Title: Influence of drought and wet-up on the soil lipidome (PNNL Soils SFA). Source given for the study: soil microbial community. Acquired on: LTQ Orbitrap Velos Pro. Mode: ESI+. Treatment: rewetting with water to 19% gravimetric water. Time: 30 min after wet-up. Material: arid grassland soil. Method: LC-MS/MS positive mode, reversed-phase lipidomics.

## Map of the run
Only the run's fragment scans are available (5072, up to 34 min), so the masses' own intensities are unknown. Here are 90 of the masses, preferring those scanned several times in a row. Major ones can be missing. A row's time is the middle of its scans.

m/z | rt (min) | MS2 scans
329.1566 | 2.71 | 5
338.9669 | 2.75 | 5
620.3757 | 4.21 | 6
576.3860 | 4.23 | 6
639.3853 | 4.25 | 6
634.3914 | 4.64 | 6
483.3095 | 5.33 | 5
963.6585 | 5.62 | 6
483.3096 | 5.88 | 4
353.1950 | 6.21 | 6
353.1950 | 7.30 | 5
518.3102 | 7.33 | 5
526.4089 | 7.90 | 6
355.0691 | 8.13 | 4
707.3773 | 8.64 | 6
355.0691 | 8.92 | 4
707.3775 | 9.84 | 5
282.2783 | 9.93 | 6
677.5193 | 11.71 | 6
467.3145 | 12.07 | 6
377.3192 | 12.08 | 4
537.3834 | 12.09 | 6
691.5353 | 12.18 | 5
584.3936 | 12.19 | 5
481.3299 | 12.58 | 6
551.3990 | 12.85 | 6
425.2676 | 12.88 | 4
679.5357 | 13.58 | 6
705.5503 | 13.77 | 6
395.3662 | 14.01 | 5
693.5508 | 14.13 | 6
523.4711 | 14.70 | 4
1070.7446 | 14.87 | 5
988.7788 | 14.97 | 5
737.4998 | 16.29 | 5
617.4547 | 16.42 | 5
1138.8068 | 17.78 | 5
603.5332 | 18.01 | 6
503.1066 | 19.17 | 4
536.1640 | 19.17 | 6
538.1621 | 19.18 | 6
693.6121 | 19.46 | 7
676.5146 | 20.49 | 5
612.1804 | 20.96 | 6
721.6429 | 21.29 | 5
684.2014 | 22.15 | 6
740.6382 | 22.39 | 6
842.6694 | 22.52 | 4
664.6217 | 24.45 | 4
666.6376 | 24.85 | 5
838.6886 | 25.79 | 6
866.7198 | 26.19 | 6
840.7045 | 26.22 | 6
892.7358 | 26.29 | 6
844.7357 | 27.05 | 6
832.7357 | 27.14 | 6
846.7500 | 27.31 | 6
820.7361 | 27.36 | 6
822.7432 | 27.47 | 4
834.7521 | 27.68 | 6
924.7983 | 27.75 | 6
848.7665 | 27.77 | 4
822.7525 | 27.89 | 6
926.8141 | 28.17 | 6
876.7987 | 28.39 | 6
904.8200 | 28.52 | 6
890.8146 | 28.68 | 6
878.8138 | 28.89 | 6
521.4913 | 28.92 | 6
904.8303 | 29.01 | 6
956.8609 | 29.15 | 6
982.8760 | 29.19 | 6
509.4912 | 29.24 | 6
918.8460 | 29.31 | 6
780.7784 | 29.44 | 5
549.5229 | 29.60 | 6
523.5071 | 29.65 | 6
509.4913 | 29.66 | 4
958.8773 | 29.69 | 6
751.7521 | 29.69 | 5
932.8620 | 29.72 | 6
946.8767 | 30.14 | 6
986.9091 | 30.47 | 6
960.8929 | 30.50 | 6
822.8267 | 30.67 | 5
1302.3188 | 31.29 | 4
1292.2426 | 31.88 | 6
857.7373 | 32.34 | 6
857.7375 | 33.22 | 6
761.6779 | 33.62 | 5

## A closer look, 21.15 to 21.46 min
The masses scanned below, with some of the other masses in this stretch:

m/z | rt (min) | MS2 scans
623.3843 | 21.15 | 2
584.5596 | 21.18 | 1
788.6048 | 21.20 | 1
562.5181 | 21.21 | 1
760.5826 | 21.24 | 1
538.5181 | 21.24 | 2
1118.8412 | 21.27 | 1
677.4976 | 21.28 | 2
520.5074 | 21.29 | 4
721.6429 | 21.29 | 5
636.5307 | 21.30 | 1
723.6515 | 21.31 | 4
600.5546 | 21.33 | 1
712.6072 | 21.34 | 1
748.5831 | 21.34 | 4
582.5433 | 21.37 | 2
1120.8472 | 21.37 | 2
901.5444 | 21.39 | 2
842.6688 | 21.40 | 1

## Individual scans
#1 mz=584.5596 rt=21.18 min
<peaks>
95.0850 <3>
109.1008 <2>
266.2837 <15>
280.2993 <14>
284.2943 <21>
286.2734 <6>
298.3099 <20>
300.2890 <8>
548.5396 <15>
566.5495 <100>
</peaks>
Tentatively the lipid Cer 36:0;O3 (C36H73NO4, [M+H]+). Estimated probability 0.54.
Peak assignments:
- 266.2837 C18H36N+
- 280.2993 C19H38N+
- 284.2943 C18H38NO+
- 286.2734 C17H36NO2+
- 298.3099 C19H40NO+
- 300.2890 C18H38NO2+
- 548.5396 C36H70NO2+
- 566.5495 C36H72NO3+

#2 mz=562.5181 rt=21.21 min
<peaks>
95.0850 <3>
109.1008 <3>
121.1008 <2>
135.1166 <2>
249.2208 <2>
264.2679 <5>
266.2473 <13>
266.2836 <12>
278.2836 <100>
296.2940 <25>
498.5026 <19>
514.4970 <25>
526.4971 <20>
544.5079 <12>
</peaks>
Tentatively the lipid Cer 36:3;O2 (C36H67NO3, [M+H]+). Estimated probability 0.67.
Peak assignments:
- 264.2679 C18H34N+
- 266.2473 C17H32NO+
- 266.2836 C18H36N+
- 278.2836 C19H36N+
- 296.2940 C19H38NO+
- 498.5026 C35H64N+
- 514.4970 C35H64NO+
- 526.4971 C36H64NO+
- 544.5079 C36H66NO2+

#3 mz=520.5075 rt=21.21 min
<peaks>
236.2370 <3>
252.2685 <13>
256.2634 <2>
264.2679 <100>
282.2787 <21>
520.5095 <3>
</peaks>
The ion is C34H66NO2+. Estimated probability 1.00.
Peak assignments:
- 252.2685 C17H34N+
- 264.2679 C18H34N+
- 282.2787 C18H36NO+
- 520.5095 C34H66NO2+ (precursor)

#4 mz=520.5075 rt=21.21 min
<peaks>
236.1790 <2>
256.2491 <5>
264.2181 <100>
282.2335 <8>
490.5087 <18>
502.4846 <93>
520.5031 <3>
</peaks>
The ion is C34H66NO2+. A better scan would help confirm this. Much of the strong signal is not assigned to this ion.

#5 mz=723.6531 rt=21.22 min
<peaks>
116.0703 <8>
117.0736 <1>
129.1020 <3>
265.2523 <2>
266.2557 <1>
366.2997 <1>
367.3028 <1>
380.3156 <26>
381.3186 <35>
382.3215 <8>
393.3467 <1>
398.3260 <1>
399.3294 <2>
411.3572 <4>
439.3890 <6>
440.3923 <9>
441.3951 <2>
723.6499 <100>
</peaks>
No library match. No confident formula. By mass alone: 129.1020 C6H13N2O+, 116.0703 C5H10NO2+.

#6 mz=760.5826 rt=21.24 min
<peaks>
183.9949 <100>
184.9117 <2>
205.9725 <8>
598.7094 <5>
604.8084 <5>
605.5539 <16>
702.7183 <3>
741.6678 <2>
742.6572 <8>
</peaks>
The ion is C42H83NO8P+. Estimated probability 0.93.

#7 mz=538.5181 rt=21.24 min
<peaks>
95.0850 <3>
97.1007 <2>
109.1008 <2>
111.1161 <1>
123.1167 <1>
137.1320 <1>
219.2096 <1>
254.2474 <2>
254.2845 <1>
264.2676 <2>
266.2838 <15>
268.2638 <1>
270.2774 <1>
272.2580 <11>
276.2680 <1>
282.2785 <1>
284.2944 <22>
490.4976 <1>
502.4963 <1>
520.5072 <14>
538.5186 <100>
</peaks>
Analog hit: Cer 40:1;O2 | [M+H]+ | delta -84.0939 | -C6H12. Ion C34H68NO3+, neutral C34H67NO3. Reads as C6H12 fewer (shorter chain). The link is tentative.
Peak assignments:
- 95.0850 C7H11+
- 97.1007 C7H13+
- 109.1008 C8H13+
- 111.1161 C8H15+
- 123.1167 C9H15+
- 137.1320 C10H17+
- 219.2096 C16H27+
- 254.2474 C16H32NO+
- 254.2845 C17H36N+
- 266.2838 C18H36N+
- 272.2580 C16H34NO2+
- 284.2944 C18H38NO+
- 490.4976 C33H64NO+
- 502.4963 C34H64NO+
- 520.5072 C34H66NO2+
- 538.5186 C34H68NO3+ (precursor)

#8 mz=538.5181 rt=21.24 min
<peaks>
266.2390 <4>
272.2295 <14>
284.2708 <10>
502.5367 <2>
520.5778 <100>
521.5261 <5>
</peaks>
Best ion formula, uncertain: C34H68NO3+. A better scan would help confirm this.

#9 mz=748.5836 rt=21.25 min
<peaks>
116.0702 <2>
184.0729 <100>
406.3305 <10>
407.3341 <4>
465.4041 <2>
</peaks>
Fragments are those of a phosphatidylcholine. Mass fits PC 33:0, C41H82NO8P, as [M+H]+.
Peak assignments:
- 184.0729 C5H15NO4P+
- 406.3305 C25H44NO3+

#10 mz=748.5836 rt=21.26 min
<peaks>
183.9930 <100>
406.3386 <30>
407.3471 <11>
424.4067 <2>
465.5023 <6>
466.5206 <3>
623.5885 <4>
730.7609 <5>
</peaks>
The ion is C41H83NO8P+. A better scan would help confirm this.

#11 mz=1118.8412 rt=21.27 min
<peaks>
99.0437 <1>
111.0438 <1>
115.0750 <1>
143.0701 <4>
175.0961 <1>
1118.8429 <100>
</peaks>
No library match. No confident formula. By mass alone: 143.0701 C7H11O3+, 115.0750 C6H11O2+, 111.0438 C6H7O2+, 99.0437 C5H7O2+.

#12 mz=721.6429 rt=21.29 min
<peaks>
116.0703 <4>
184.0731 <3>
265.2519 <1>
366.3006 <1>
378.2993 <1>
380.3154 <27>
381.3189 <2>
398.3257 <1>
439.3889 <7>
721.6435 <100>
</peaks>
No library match. Formula candidates: C44H85N2O5+, score 0.56. Assuming C44H85N2O5+: fragments: 439.3889 C26H51N2O3+, 398.3257 C23H44NO4+, 380.3154 C23H42NO3+, 265.2519 C18H33O+, 116.0703 C5H10NO2+.

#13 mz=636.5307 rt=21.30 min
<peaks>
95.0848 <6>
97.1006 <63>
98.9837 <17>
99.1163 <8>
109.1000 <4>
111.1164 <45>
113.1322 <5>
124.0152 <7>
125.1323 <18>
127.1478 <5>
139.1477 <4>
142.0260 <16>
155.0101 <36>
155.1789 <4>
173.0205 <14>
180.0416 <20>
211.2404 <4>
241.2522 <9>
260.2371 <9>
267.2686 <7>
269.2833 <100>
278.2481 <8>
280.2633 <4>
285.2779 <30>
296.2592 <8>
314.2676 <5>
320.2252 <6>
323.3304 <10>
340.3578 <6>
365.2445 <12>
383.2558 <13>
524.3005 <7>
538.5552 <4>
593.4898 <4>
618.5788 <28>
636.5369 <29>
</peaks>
Lipid PE O-30:0 (C35H74NO6P, [M+H]+); chains and positions are not fixed. Estimated probability 0.90.
Peak assignments:
- 95.0848 C7H11+
- 97.1006 C7H13+
- 98.9837 H4O4P+
- 99.1163 C7H15+
- 109.1000 C8H13+
- 111.1164 C8H15+
- 113.1322 C8H17+
- 124.0152 C2H7NO3P+
- 125.1323 C9H17+
- 127.1478 C9H19+
- 142.0260 C2H9NO4P+
- 155.0101 C3H8O5P+
- 173.0205 C3H10O6P+
- 180.0416 C5H11NO4P+
- 241.2522 C16H33O+
- 260.2371 C18H30N+
- 267.2686 C18H35O+
- 269.2833 C18H37O+
- 278.2481 C18H32NO+
- 285.2779 C18H37O2+
- 314.2676 C18H36NO3+
- 323.3304 C22H43O+
- 340.3578 C22H46NO+
- 365.2445 C18H38O5P+
- 383.2558 C18H40O6P+
- 636.5369 C35H75NO6P+ (precursor)

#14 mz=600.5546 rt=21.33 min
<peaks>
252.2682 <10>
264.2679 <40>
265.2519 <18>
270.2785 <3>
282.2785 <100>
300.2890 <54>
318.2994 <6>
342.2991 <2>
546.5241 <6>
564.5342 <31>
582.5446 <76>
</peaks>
C36H74NO5+; most likely C36H73NO5 as [M+H]+. No structure assigned. Estimated probability 0.99.
Peak assignments:
- 252.2682 C17H34N+
- 264.2679 C18H34N+
- 265.2519 C18H33O+
- 282.2785 C18H36NO+
- 300.2890 C18H38NO2+
- 318.2994 C18H40NO3+
- 546.5241 C36H68NO2+
- 564.5342 C36H70NO3+
- 582.5446 C36H72NO4+

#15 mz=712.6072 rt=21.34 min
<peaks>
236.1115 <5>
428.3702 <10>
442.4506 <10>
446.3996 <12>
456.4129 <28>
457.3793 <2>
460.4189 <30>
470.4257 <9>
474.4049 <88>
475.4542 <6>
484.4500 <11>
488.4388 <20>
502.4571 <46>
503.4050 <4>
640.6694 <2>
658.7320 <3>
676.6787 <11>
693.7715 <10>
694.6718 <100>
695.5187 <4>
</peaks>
The ion is C42H82NO7+. A better scan would help confirm this.

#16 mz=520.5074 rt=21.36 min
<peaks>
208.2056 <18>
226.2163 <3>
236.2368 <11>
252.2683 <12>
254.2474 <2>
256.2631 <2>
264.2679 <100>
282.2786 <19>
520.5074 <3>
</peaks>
Elutes with scan 7, and together they fit one molecule, C34H67NO3, as [M+H]+ there and [M+H-H2O]+ here. Lipid: Cer 18:1;O2/16:0 (C34H67NO3, [M+H-H2O]+).
Peak assignments:
- 208.2056 C14H26N+
- 236.2368 C16H30N+
- 252.2683 C17H34N+
- 264.2679 C18H34N+
- 282.2786 C18H36NO+
- 520.5074 C34H66NO2+ (precursor)

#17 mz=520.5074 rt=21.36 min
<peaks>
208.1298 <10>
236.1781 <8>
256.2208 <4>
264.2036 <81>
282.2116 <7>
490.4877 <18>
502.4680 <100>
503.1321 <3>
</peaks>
Elutes with scan 7, and together they fit one molecule, C34H67NO3, as [M+H]+ there and [M+H-H2O]+ here. That would make the ion C34H66NO2+.

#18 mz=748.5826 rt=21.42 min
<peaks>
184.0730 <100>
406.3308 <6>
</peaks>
Lipid: PC 33:0 (C41H82NO8P, [M+H]+).
Peak assignments:
- 184.0730 C5H15NO4P+
- 406.3308 C25H44NO3+

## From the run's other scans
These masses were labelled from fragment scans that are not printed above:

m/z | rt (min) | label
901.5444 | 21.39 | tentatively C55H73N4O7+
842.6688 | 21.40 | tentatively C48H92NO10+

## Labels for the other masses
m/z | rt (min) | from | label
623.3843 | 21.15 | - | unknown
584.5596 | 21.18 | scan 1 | tentatively Cer 36:0;O3, C36H73NO4 [M+H]+
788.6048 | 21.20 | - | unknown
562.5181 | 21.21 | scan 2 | tentatively Cer 36:3;O2, C36H67NO3 [M+H]+
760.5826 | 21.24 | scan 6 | C42H83NO8P+
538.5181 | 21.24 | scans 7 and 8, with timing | probably [M+H]+ of the molecule that gives 520.5074 (Cer 18:1;O2/16:0)
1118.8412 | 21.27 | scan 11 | unknown
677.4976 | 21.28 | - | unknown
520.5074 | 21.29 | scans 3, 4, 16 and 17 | Cer 18:1;O2/16:0, C34H67NO3 [M+H-H2O]+
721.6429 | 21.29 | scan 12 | unknown
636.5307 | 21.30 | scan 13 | PE O-30:0, C35H74NO6P [M+H]+
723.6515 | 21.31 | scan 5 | unknown
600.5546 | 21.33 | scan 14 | probably C36H73NO5 [M+H]+
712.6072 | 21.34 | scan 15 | probably C42H82NO7+
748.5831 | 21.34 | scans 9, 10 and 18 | PC 33:0, C41H82NO8P [M+H]+
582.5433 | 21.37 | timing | probably [M+H-H2O]+ of the molecule that gives 600.5546 (C36H73NO5)
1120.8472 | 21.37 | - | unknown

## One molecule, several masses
- At 21.29 min, 2 masses probably come from one molecule, Cer 18:1;O2/16:0 (C34H67NO3): 520.5074 [M+H-H2O]+ and 538.5181 [M+H]+.
- At 21.33 min, 2 masses probably come from one molecule, C36H73NO5: 600.5546 [M+H]+ and 582.5433 [M+H-H2O]+.